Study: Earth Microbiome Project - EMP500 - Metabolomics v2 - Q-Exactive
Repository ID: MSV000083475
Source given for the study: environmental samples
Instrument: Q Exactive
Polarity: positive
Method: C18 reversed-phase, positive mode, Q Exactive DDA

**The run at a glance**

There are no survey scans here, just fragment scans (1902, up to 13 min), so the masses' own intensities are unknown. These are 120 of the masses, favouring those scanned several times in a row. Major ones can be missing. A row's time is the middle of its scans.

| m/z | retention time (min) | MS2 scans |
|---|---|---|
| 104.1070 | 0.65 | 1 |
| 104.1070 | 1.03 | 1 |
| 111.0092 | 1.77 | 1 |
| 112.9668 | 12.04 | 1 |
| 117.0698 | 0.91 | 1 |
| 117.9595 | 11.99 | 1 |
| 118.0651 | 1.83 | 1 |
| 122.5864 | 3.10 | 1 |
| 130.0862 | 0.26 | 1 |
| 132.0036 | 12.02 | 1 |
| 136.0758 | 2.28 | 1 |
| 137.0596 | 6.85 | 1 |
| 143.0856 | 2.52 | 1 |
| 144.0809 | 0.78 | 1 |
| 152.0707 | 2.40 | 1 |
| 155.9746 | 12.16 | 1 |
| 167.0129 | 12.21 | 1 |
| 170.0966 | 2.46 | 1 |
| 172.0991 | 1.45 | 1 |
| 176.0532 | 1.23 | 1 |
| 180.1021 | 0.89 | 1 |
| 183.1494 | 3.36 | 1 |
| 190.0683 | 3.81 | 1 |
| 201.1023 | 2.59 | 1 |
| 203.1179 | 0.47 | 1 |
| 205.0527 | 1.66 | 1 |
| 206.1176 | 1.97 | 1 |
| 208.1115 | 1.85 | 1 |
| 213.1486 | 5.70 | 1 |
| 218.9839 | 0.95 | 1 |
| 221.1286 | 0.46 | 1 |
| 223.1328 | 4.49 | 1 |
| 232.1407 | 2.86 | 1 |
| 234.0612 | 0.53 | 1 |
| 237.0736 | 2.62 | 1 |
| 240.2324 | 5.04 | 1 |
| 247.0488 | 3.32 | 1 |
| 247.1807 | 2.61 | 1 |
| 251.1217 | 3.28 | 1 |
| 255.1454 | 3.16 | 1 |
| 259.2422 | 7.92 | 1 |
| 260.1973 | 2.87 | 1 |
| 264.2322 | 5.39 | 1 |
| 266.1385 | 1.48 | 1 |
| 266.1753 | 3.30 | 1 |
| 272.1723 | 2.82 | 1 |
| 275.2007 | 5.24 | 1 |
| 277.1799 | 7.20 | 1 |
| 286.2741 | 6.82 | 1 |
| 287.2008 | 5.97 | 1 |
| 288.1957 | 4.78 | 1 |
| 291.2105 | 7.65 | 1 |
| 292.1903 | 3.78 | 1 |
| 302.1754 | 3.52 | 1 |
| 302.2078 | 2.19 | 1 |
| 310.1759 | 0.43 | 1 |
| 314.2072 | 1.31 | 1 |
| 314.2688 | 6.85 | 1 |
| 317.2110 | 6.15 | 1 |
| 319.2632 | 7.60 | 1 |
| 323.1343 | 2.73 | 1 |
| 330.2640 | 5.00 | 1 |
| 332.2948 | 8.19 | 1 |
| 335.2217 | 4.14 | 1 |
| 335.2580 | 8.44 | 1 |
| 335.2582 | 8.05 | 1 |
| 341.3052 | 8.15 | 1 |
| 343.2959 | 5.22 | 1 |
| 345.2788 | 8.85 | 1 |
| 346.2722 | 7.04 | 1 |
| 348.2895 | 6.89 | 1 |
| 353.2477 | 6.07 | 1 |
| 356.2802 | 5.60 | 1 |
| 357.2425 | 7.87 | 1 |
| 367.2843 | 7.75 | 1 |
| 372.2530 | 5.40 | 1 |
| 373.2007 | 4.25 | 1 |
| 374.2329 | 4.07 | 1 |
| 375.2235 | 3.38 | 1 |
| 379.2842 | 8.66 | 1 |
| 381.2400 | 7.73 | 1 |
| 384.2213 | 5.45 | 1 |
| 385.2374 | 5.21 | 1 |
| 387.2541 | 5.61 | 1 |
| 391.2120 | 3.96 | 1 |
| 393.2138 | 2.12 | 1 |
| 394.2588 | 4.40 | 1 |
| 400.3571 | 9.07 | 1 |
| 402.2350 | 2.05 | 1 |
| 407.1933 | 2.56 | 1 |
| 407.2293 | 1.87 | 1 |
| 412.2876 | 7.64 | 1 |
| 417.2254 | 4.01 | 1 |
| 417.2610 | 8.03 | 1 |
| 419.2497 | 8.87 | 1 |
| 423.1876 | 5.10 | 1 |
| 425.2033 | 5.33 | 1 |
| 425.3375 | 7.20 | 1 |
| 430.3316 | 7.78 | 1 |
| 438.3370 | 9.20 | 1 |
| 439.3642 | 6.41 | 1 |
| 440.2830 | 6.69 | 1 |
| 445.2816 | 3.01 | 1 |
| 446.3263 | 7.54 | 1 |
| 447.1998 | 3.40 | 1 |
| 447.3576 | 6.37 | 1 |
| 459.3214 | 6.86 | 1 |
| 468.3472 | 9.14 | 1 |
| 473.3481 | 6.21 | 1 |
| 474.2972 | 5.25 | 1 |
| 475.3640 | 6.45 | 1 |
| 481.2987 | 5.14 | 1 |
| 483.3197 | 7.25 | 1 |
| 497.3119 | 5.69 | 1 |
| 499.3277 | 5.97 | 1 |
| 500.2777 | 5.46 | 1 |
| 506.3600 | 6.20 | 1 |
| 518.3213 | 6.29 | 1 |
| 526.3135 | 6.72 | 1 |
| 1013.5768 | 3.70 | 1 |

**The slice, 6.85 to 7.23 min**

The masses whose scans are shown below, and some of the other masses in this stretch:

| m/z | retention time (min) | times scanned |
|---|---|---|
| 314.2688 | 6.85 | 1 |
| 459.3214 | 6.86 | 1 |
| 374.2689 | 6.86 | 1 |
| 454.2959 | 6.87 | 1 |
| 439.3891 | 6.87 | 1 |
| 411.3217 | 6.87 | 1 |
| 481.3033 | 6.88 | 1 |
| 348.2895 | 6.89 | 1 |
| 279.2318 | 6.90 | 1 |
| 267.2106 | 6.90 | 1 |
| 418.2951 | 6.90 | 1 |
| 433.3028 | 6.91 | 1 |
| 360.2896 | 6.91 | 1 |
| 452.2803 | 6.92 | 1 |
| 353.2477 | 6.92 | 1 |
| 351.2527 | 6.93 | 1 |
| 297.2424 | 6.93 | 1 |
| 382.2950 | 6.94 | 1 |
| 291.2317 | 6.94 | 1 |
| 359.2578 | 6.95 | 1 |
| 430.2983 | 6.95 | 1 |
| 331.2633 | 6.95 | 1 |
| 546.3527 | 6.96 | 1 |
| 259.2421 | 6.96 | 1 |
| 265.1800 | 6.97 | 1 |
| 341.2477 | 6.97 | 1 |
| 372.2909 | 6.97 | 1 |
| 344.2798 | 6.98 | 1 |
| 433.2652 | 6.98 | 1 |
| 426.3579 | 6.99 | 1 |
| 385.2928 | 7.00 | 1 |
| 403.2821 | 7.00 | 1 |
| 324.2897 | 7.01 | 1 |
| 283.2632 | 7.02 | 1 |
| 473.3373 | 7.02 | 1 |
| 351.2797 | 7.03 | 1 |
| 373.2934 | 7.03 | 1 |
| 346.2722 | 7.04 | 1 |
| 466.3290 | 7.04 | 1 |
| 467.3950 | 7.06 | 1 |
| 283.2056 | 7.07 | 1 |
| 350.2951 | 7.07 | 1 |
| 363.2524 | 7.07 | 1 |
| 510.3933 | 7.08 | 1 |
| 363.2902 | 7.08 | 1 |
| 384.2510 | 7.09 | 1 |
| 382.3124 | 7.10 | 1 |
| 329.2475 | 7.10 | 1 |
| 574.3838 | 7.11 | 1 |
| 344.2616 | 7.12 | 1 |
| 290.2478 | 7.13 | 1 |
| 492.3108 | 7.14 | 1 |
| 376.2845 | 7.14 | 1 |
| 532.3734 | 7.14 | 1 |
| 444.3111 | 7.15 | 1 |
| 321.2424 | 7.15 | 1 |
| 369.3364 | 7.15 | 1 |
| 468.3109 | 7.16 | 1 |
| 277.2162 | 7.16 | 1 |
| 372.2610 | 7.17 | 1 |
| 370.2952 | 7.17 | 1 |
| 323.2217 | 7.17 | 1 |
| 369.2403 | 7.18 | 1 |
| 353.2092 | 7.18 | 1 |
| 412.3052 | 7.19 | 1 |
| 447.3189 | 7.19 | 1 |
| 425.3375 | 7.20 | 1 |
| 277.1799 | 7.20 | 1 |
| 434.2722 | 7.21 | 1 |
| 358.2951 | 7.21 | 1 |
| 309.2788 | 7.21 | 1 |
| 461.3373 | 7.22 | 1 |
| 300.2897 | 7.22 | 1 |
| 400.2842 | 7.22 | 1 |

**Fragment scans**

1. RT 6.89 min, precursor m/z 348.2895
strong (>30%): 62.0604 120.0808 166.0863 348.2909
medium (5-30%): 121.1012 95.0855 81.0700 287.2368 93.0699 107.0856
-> Level 3: NAE 20:4 | C22H37NO2 | [M+H]+.
Peak formulas, by exact mass: 62.0604: C2H8NO+; 81.0700: C6H9+; 93.0699: C7H9+; 95.0855: C7H11+; 107.0856: C8H11+; 120.0808: C8H10N+; 121.1012: C9H13+; 166.0863: C9H12NO2+; 287.2368: C20H31O+ (C2H7NO lost); 348.2909: C22H38NO2+ precursor

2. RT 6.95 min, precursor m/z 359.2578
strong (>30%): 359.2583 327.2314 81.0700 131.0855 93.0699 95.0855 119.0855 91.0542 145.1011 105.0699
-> Ion formula C23H35O3+; adduct and structure open.
Peak formulas, by exact mass: 81.0700: C6H9+; 91.0542: C7H7+; 93.0699: C7H9+; 95.0855: C7H11+; 105.0699: C8H9+; 119.0855: C9H11+; 131.0855: C10H11+; 145.1011: C11H13+; 327.2314: C22H31O2+ (CH4O lost); 359.2583: C23H35O3+ precursor

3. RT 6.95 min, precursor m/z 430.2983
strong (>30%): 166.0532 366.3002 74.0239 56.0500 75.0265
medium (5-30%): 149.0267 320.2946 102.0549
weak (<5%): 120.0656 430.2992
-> C23H44NO4S+; most likely C23H43NO4S as [M+H]+. No structure assigned.
Peak formulas, by exact mass: 56.0500: C3H6N+; 74.0239: C2H4NO2+; 75.0265: C3H7S+; 102.0549: C4H8NO2+; 149.0267: C5H9O3S+; 166.0532: C5H12NO3S+; 320.2946: C21H38NO+; 366.3002: C22H40NO3+ (CH4OS lost); 430.2992: C23H44NO4S+ precursor

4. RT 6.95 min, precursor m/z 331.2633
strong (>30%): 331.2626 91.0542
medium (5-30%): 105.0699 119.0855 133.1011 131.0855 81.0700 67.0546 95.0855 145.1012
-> Elutes with scan 1, and the two masses fit one molecule, C22H37NO2, as [M+H]+ there and [M+H-NH3]+ here. That would make the ion C22H35O2+.
Peak formulas, by exact mass: 67.0546: C5H7+; 81.0700: C6H9+; 91.0542: C7H7+; 95.0855: C7H11+; 105.0699: C8H9+; 119.0855: C9H11+; 131.0855: C10H11+; 133.1011: C10H13+; 145.1012: C11H13+; 331.2626: C22H35O2+ precursor

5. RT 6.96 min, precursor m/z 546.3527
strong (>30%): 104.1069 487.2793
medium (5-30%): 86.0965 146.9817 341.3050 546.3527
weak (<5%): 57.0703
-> Lipid LPC 18:0 (C26H54NO7P, [M+Na]+), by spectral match.
Peak formulas, by exact mass: 86.0965: C5H12N+; 104.1069: C5H14NO+; 146.9817: C2H5NaO4P+; 341.3050: C21H41O3+; 487.2793: C23H45NaO7P+ (C3H9N lost); 546.3527: C26H54NNaO7P+ precursor

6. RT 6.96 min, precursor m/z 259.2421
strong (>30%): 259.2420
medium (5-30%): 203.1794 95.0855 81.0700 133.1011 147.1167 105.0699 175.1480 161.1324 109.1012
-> Ion formula C19H31+; adduct and structure open.
Peak formulas, by exact mass: 81.0700: C6H9+; 95.0855: C7H11+; 105.0699: C8H9+; 109.1012: C8H13+; 133.1011: C10H13+; 147.1167: C11H15+; 161.1324: C12H17+ (C7H14 lost); 175.1480: C13H19+ (C6H12 lost); 203.1794: C15H23+ (C4H8 lost); 259.2420: C19H31+ precursor

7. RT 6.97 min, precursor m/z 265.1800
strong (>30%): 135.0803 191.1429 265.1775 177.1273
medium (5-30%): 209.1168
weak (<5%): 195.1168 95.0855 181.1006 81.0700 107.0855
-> Ion formula C16H25O3+; adduct and structure open.
Peak formulas, by exact mass: 135.0803: C9H11O+; 177.1273: C12H17O+ (C4H8O2 lost); 191.1429: C13H19O+ (C3H6O2 lost); 195.1168: C15H15+; 209.1168: C12H17O3+ (C4H8 lost); 265.1775: C16H25O3+ precursor

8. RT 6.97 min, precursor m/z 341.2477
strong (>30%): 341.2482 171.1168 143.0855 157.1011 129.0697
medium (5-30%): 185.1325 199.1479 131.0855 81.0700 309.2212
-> Level 4: C23H33O2+.
Peak formulas, by exact mass: 81.0700: C6H9+; 129.0697: C10H9+; 131.0855: C10H11+; 143.0855: C11H11+; 157.1011: C12H13+; 171.1168: C13H15+; 185.1325: C14H17+; 199.1479: C15H19+; 309.2212: C22H29O+ (CH4O lost); 341.2482: C23H33O2+ precursor

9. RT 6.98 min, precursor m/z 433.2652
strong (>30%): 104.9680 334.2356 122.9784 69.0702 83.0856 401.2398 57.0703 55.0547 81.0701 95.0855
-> Precursor loses CH4O to 401.2398. By mass alone: 95.0855 C7H11+, 83.0856 C6H11+, 81.0701 C6H9+, 69.0702 C5H9+, 57.0703 C4H9+, 55.0547 C4H7+.

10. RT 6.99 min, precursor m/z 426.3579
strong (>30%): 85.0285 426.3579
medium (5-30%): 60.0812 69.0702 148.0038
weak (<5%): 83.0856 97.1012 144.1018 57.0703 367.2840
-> Ion formula C25H48NO4+; adduct and structure open.
Peak formulas, by exact mass: 60.0812: C3H10N+; 69.0702: C5H9+; 83.0856: C6H11+; 85.0285: C4H5O2+; 97.1012: C7H13+; 426.3579: C25H48NO4+ precursor

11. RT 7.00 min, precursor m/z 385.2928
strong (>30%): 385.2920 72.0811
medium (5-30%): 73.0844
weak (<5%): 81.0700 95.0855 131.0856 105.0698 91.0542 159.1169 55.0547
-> By mass alone: 159.1169 C12H15+, 131.0856 C10H11+, 105.0698 C8H9+, 95.0855 C7H11+, 91.0542 C7H7+, 81.0700 C6H9+, 72.0811 C4H10N+, 55.0547 C4H7+.

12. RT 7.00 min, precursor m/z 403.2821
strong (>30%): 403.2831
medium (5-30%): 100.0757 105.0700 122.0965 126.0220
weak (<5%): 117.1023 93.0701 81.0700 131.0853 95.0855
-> By mass alone: 131.0853 C10H11+, 122.0965 C8H12N+, 117.1023 C5H13N2O+, 105.0700 C8H9+, 100.0757 C5H10NO+, 95.0855 C7H11+, 93.0701 C7H9+, 81.0700 C6H9+.

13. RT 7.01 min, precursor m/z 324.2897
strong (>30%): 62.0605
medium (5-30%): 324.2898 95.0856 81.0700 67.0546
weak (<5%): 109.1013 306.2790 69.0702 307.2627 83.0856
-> Lipid NAE 18:2 (C20H37NO2, [M+H]+); chains and positions are not fixed.
Peak formulas, by exact mass: 62.0605: C2H8NO+; 67.0546: C5H7+; 81.0700: C6H9+; 95.0856: C7H11+; 109.1013: C8H13+; 324.2898: C20H38NO2+ precursor

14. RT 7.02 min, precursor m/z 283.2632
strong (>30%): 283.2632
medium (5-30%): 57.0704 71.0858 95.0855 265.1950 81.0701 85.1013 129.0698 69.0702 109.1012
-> Ion formula C18H35O2+; adduct and structure open.
Chance of each structure: 0.06 octadecane-2,3-dione, CCCCCCCCCCCCCCCC(=O)C(C)=O as [M+H]+; 0.04 octadec-4-ene-1,2,3-triol, CCCCCCCCCCCCCC=CC(O)C(O)CO as [M+H-H2O]+; 0.04 2-oxooctadecanal, CCCCCCCCCCCCCCCCC(=O)C=O as [M+H]+; 0.86 other
Peak formulas, by exact mass: 57.0704: C4H9+; 69.0702: C5H9+; 71.0858: C5H11+; 81.0701: C6H9+; 85.1013: C6H13+; 95.0855: C7H11+; 109.1012: C8H13+; 283.2632: C18H35O2+ precursor

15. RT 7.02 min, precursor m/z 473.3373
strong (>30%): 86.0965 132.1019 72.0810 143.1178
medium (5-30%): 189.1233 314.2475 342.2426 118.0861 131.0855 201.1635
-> C28H45N2O4+; most likely C28H44N2O4 as [M+H]+. No structure assigned. Class: Carboxylic acids and derivatives.
Peak formulas, by exact mass: 72.0810: C4H10N+; 86.0965: C5H12N+; 118.0861: C5H12NO2+; 131.0855: C10H11+; 132.1019: C6H14NO2+; 143.1178: C7H15N2O+; 189.1233: C8H17N2O3+; 201.1635: C15H21+; 314.2475: C21H32NO+; 342.2426: C22H32NO2+

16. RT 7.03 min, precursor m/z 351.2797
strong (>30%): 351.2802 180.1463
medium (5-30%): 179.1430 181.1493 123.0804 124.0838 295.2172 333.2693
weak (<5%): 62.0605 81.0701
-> Precursor loses H2O to 333.2693, C4H8 to 295.2172. By mass alone: 123.0804 C8H11O+, 81.0701 C6H9+, 62.0605 C2H8NO+.

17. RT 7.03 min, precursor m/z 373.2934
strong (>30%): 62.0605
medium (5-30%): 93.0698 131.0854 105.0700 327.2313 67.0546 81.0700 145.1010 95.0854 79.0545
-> By mass alone: 145.1010 C11H13+, 131.0854 C10H11+, 105.0700 C8H9+, 95.0854 C7H11+, 93.0698 C7H9+, 81.0700 C6H9+, 79.0545 C6H7+, 67.0546 C5H7+, 62.0605 C2H8NO+.

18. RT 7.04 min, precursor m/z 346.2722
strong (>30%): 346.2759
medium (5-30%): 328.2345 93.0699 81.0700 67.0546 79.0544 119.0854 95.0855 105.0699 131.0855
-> Elutes with scan 13, and the two masses fit one molecule, C20H37NO2, as [M+H]+ there and [M+Na]+ here. Without that clue: By mass alone: 131.0855 C10H11+, 119.0854 C9H11+, 105.0699 C8H9+, 95.0855 C7H11+, 93.0699 C7H9+, 81.0700 C6H9+, 79.0544 C6H7+, 67.0546 C5H7+.

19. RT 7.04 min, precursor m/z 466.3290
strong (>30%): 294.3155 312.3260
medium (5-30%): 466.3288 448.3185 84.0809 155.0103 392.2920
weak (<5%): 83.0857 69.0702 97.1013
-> C23H49NO6P+; most likely C23H48NO6P as [M+H]+. No structure assigned.
Peak formulas, by exact mass: 84.0809: C5H10N+; 155.0103: C3H8O5P+; 294.3155: C20H40N+; 312.3260: C20H42NO+; 392.2920: C20H43NO4P+ (C3H6O2 lost); 448.3185: C23H47NO5P+ (H2O lost); 466.3288: C23H49NO6P+ precursor

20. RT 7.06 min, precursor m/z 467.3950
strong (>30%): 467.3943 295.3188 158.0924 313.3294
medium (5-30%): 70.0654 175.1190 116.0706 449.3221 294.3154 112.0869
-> C26H51N4O3+; most likely C26H50N4O3 as [M+H]+. No structure assigned. Class: Carboxylic acids and derivatives.
Peak formulas, by exact mass: 70.0654: C4H8N+; 112.0869: C5H10N3+; 116.0706: C5H10NO2+; 158.0924: C6H12N3O2+; 175.1190: C6H15N4O2+; 294.3154: C20H40N+; 467.3943: C26H51N4O3+ precursor

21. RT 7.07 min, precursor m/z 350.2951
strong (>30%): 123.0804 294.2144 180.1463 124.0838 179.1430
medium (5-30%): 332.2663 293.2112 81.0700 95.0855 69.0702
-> By mass alone: 123.0804 C8H11O+, 95.0855 C7H11+, 81.0700 C6H9+, 69.0702 C5H9+.

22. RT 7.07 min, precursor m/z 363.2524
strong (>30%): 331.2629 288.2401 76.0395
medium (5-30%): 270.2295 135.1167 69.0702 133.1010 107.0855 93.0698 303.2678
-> Ion formula probably C22H35O4+.
Peak formulas, by exact mass: 69.0702: C5H9+; 93.0698: C7H9+; 107.0855: C8H11+; 133.1010: C10H13+; 135.1167: C10H15+

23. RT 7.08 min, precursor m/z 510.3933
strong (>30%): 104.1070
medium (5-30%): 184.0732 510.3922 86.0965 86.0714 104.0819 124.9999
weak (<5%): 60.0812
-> Lipid LPC O-18:0 (C26H56NO6P, [M+H]+), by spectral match.
Peak formulas, by exact mass: 60.0812: C3H10N+; 86.0965: C5H12N+; 104.1070: C5H14NO+; 124.9999: C2H6O4P+; 184.0732: C5H15NO4P+; 510.3922: C26H57NO6P+ precursor

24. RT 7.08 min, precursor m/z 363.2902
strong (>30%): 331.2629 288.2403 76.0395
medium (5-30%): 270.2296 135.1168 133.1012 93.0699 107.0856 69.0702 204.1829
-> Ion formula C23H39O3+; adduct and structure open. This scan alone may not settle the call.
Peak formulas, by exact mass: 69.0702: C5H9+; 93.0699: C7H9+; 107.0856: C8H11+; 133.1012: C10H13+; 135.1168: C10H15+; 331.2629: C22H35O2+ (CH4O lost)

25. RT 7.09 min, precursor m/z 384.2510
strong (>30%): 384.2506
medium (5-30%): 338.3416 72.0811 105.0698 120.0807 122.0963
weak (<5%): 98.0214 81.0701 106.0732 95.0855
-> By mass alone: 122.0963 C8H12N+, 120.0807 C8H10N+, 105.0698 C8H9+, 95.0855 C7H11+, 81.0701 C6H9+, 72.0811 C4H10N+.

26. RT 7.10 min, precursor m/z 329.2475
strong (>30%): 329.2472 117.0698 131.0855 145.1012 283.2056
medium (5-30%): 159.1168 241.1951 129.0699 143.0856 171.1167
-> Precursor loses C2H6O to 283.2056. By mass alone: 171.1167 C13H15+, 159.1168 C12H15+, 145.1012 C11H13+, 143.0856 C11H11+, 131.0855 C10H11+, 129.0699 C10H9+, 117.0698 C9H9+.

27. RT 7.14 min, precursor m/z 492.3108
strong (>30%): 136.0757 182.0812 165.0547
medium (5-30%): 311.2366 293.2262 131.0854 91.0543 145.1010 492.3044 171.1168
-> [M+H]+ of FA 22:6 amide of tyrosine, C31H41NO4; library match, given at the level the spectrum supports.
Peak formulas, by exact mass: 91.0543: C7H7+; 131.0854: C10H11+; 136.0757: C8H10NO+; 145.1010: C11H13+; 165.0547: C9H9O3+; 171.1168: C13H15+; 182.0812: C9H12NO3+

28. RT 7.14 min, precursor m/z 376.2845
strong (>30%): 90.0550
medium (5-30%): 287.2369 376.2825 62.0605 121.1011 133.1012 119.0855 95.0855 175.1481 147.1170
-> A weak lead: FA 20:4 amide of alanine, C23H37NO3, [M+H]+.
Peak formulas, by exact mass: 62.0605: C2H8NO+; 90.0550: C3H8NO2+; 95.0855: C7H11+; 119.0855: C9H11+; 121.1011: C9H13+; 133.1012: C10H13+; 147.1170: C11H15+; 175.1481: C13H19+; 287.2369: C20H31O+ (C3H7NO2 lost); 376.2825: C23H38NO3+ precursor

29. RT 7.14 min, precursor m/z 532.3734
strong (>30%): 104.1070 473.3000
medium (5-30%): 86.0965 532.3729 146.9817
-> Comes out with scan 23, and together they fit one molecule, C26H56NO6P, as [M+H]+ there and [M+Na]+ here. LPC O-18:0, C26H56NO6P, [M+Na]+ (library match).
Peak formulas, by exact mass: 86.0965: C5H12N+; 104.1070: C5H14NO+; 146.9817: C2H5NaO4P+; 473.3000: C23H47NaO6P+ (C3H9N lost); 532.3729: C26H56NNaO6P+ precursor

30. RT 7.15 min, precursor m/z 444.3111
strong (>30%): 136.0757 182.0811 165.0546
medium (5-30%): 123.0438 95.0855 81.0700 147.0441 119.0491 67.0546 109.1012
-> A weak lead: FA 18:2 amide of tyrosine, C27H41NO4, [M+H]+.
Peak formulas, by exact mass: 67.0546: C5H7+; 81.0700: C6H9+; 95.0855: C7H11+; 109.1012: C8H13+; 119.0491: C8H7O+; 123.0438: C7H7O2+; 136.0757: C8H10NO+; 147.0441: C9H7O2+; 165.0546: C9H9O3+; 182.0811: C9H12NO3+

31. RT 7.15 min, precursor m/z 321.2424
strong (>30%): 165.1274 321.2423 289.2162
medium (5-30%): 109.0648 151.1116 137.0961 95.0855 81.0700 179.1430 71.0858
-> Ion formula C20H33O3+; adduct and structure open.
Chance of each structure: 0.27 methyl (E)-9-(3-methyl-5-pentylfuran-2-yl)non-8-enoate, CCCCCc1cc(C)c(C=CCCCCCCC(=O)OC)o1 as [M+H]+; 0.06 methyl 9-hydroxy-9-(3-methyl-5-pentylfuran-2-yl)nonanoate, CCCCCc1cc(C)c(C(O)CCCCCCCC(=O)OC)o1 as [M+H-H2O]+; 0.67 other
Peak formulas, by exact mass: 71.0858: C5H11+; 81.0700: C6H9+; 95.0855: C7H11+; 109.0648: C7H9O+; 137.0961: C9H13O+; 151.1116: C10H15O+; 165.1274: C11H17O+; 179.1430: C12H19O+; 289.2162: C19H29O2+ (CH4O lost); 321.2423: C20H33O3+ precursor

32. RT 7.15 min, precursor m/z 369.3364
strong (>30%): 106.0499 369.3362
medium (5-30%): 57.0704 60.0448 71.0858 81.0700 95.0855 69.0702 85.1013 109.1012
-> Ion formula C23H45O3+; adduct and structure open.
Peak formulas, by exact mass: 57.0704: C4H9+; 69.0702: C5H9+; 71.0858: C5H11+; 81.0700: C6H9+; 85.1013: C6H13+; 95.0855: C7H11+; 109.1012: C8H13+; 369.3362: C23H45O3+ precursor

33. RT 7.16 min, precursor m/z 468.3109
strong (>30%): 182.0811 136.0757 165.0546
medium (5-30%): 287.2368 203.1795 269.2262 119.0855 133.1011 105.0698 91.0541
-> Lipid FA 20:4 amide of tyrosine (C29H41NO4, [M+H]+), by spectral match.
Peak formulas, by exact mass: 91.0541: C7H7+; 105.0698: C8H9+; 119.0855: C9H11+; 133.1011: C10H13+; 136.0757: C8H10NO+; 165.0546: C9H9O3+; 182.0811: C9H12NO3+; 203.1795: C15H23+; 269.2262: C20H29+; 287.2368: C20H31O+

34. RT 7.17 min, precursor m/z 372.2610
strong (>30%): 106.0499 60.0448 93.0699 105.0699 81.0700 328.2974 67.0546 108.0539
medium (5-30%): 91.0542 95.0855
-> Ion formula probably C24H35O3+. The selected precursor is its M+1 isotope peak.

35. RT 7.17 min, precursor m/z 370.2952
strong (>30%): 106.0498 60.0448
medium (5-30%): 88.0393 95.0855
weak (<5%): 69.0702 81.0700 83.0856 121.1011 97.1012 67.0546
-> Ion formula C21H40NO4+; adduct and structure open. Class: Carboxylic acids and derivatives.
Peak formulas, by exact mass: 60.0448: C2H6NO+; 88.0393: C3H6NO2+; 95.0855: C7H11+; 106.0498: C3H8NO3+

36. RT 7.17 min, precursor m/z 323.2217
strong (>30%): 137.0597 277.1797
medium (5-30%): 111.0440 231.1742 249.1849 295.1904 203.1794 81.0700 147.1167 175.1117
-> C19H31O4+; most likely C19H30O4 as [M+H]+. No structure assigned.
Peak formulas, by exact mass: 81.0700: C6H9+; 111.0440: C6H7O2+; 137.0597: C8H9O2+; 147.1167: C11H15+; 175.1117: C12H15O+; 203.1794: C15H23+; 231.1742: C16H23O+ (C3H8O3 lost); 249.1849: C16H25O2+ (C3H6O2 lost); 277.1797: C17H25O3+ (C2H6O lost); 295.1904: C17H27O4+ (C2H4 lost)

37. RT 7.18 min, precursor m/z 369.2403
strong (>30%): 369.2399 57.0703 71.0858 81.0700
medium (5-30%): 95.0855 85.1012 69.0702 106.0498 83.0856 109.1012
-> Ion formula probably C22H34NaO3+.
Peak formulas, by exact mass: 57.0703: C4H9+; 69.0702: C5H9+; 71.0858: C5H11+; 81.0700: C6H9+; 83.0856: C6H11+; 85.1012: C6H13+; 95.0855: C7H11+; 109.1012: C8H13+; 369.2399: C22H34NaO3+ precursor

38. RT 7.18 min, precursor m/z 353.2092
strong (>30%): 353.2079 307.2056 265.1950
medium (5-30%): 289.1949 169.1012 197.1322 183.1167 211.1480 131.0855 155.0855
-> Reads as calcium adduct ion (CaC14H35NO6+).

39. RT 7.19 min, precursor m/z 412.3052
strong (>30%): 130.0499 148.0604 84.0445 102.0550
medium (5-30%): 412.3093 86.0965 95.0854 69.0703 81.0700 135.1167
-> A weak lead: FA 18:1 amide of glutamic acid, C23H41NO5, [M+H]+.
Peak formulas, by exact mass: 69.0703: C5H9+; 81.0700: C6H9+; 84.0445: C4H6NO+; 86.0965: C5H12N+; 95.0854: C7H11+; 102.0550: C4H8NO2+; 130.0499: C5H8NO3+; 135.1167: C10H15+; 148.0604: C5H10NO4+; 412.3093: C23H42NO5+ precursor

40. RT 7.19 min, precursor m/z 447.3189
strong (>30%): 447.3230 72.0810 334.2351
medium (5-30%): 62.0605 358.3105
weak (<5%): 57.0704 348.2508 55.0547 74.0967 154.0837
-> By mass alone: 74.0967 C4H12N+, 72.0810 C4H10N+, 62.0605 C2H8NO+, 57.0704 C4H9+, 55.0547 C4H7+.

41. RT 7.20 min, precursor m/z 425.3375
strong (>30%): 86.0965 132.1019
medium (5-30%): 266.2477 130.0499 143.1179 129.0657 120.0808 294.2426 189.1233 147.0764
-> C24H45N2O4+; most likely C24H44N2O4 as [M+H]+. No structure assigned.
Peak formulas, by exact mass: 86.0965: C5H12N+; 120.0808: C8H10N+; 129.0657: C5H9N2O2+; 130.0499: C5H8NO3+; 132.1019: C6H14NO2+; 143.1179: C7H15N2O+; 147.0764: C5H11N2O3+; 189.1233: C8H17N2O3+; 266.2477: C17H32NO+; 294.2426: C18H32NO2+

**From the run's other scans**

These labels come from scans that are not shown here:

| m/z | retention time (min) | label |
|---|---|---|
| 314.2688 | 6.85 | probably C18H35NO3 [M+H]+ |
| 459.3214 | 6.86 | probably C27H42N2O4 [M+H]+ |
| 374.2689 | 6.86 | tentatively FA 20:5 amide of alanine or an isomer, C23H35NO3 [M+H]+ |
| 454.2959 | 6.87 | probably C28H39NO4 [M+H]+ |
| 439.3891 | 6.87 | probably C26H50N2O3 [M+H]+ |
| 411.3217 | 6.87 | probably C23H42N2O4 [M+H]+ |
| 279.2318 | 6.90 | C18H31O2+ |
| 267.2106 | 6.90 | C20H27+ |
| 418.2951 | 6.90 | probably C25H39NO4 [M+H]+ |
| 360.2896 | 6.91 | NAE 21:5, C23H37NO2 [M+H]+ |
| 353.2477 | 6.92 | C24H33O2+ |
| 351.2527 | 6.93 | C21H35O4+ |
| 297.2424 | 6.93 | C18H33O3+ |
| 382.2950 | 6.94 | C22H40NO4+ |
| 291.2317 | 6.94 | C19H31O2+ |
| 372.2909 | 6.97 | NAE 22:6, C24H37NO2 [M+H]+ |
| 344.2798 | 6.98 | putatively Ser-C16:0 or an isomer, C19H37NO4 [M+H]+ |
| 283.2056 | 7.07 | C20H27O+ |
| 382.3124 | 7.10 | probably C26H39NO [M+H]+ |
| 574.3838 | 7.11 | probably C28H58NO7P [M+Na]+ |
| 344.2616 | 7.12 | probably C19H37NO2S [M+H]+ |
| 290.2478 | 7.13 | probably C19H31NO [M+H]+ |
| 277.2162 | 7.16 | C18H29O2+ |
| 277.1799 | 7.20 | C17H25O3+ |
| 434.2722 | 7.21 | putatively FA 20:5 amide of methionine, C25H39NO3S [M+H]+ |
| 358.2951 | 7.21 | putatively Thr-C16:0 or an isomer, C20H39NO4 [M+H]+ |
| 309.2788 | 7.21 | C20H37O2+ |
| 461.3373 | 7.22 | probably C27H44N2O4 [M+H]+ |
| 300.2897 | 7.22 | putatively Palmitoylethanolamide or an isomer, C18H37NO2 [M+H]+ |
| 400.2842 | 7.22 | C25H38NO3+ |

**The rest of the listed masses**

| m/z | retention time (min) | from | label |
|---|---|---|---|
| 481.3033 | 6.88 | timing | probably [M+Na]+ of the molecule that gives 459.3214 (C27H42N2O4) |
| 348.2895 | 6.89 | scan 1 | NAE 20:4, C22H37NO2 [M+H]+ |
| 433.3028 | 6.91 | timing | probably [M+Na]+ of the molecule that gives 411.3217 (C23H42N2O4) |
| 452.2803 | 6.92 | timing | probably [M+Na]+ of the molecule that gives 430.2983 (C23H43NO4S) |
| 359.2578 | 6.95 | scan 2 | C23H35O3+ |
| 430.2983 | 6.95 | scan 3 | probably C23H43NO4S [M+H]+ |
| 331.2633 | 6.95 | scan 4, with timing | probably [M+H-NH3]+ of the molecule that gives 348.2895 (NAE 20:4) |
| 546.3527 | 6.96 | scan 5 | putatively LPC 18:0, C26H54NO7P [M+Na]+ |
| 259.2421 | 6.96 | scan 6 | C19H31+ |
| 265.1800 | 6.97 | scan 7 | C16H25O3+ |
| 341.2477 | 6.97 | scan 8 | C23H33O2+ |
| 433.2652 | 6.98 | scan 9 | no label |
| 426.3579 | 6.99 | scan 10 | C25H48NO4+ |
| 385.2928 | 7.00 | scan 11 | no label |
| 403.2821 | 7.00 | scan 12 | no label |
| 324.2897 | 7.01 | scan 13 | NAE 18:2, C20H37NO2 [M+H]+ |
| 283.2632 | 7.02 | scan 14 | C18H35O2+ |
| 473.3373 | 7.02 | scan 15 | probably C28H44N2O4 [M+H]+ |
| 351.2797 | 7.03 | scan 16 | no label |
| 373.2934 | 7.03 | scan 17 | no label |
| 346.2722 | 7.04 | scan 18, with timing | probably [M+Na]+ of the molecule that gives 324.2897 (NAE 18:2) |
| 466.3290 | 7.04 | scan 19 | probably C23H48NO6P [M+H]+ |
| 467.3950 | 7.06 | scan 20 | probably C26H50N4O3 [M+H]+ |
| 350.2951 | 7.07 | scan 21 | no label |
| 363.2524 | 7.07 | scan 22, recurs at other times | tentatively C22H35O4+ (perhaps background, or a peak's tail) |
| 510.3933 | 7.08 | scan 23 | putatively LPC O-18:0, C26H56NO6P [M+H]+ |
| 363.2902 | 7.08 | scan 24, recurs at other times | probably C23H39O3+ (perhaps background, or a peak's tail) |
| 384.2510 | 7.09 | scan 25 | no label |
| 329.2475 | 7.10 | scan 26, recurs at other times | no label (perhaps background, or a peak's tail) |
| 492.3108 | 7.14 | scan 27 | putatively FA 22:6 amide of tyrosine, C31H41NO4 [M+H]+ |
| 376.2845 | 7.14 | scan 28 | tentatively FA 20:4 amide of alanine, C23H37NO3 [M+H]+ |
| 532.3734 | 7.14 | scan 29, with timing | probably [M+Na]+ of the molecule that gives 510.3933 (putatively LPC O-18:0) |
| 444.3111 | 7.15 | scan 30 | tentatively FA 18:2 amide of tyrosine, C27H41NO4 [M+H]+ |
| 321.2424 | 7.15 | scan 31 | C20H33O3+ |
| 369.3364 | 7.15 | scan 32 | C23H45O3+ |
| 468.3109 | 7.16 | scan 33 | putatively FA 20:4 amide of tyrosine, C29H41NO4 [M+H]+ |
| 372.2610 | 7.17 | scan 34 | perhaps an isotope peak of C24H35O3+ |
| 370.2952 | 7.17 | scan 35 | C21H40NO4+ |
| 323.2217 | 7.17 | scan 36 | probably C19H30O4 [M+H]+ |
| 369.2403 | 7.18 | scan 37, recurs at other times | tentatively C22H34NaO3+ (perhaps background, or a peak's tail) |
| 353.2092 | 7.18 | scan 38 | probably a calcium adduct ion |
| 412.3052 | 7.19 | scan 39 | tentatively FA 18:1 amide of glutamic acid, C23H41NO5 [M+H]+ |
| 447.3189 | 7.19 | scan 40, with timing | probably [M+Na]+ of the molecule that gives 425.3375 (C24H44N2O4) |
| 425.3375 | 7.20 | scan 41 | probably C24H44N2O4 [M+H]+ |

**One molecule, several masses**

- At 6.86 min, 2 masses probably come from one molecule, C27H42N2O4: 459.3214 [M+H]+ and 481.3033 [M+Na]+.
- At 6.87 min, 2 masses probably come from one molecule, C23H42N2O4: 411.3217 [M+H]+ and 433.3028 [M+Na]+.
- At 6.89 min, 2 masses probably come from one molecule, NAE 20:4 (C22H37NO2): 348.2895 [M+H]+ and 331.2633 [M+H-NH3]+.
- At 6.95 min, 2 masses probably come from one molecule, C23H43NO4S: 430.2983 [M+H]+ and 452.2803 [M+Na]+.
- At 7.01 min, 2 masses probably come from one molecule, NAE 18:2 (C20H37NO2): 324.2897 [M+H]+ and 346.2722 [M+Na]+.
- At 7.08 min, 2 masses probably come from one molecule, putatively LPC O-18:0 (C26H56NO6P): 510.3933 [M+H]+ and 532.3734 [M+Na]+.
- At 7.20 min, 2 masses probably come from one molecule, C24H44N2O4: 425.3375 [M+H]+ and 447.3189 [M+Na]+.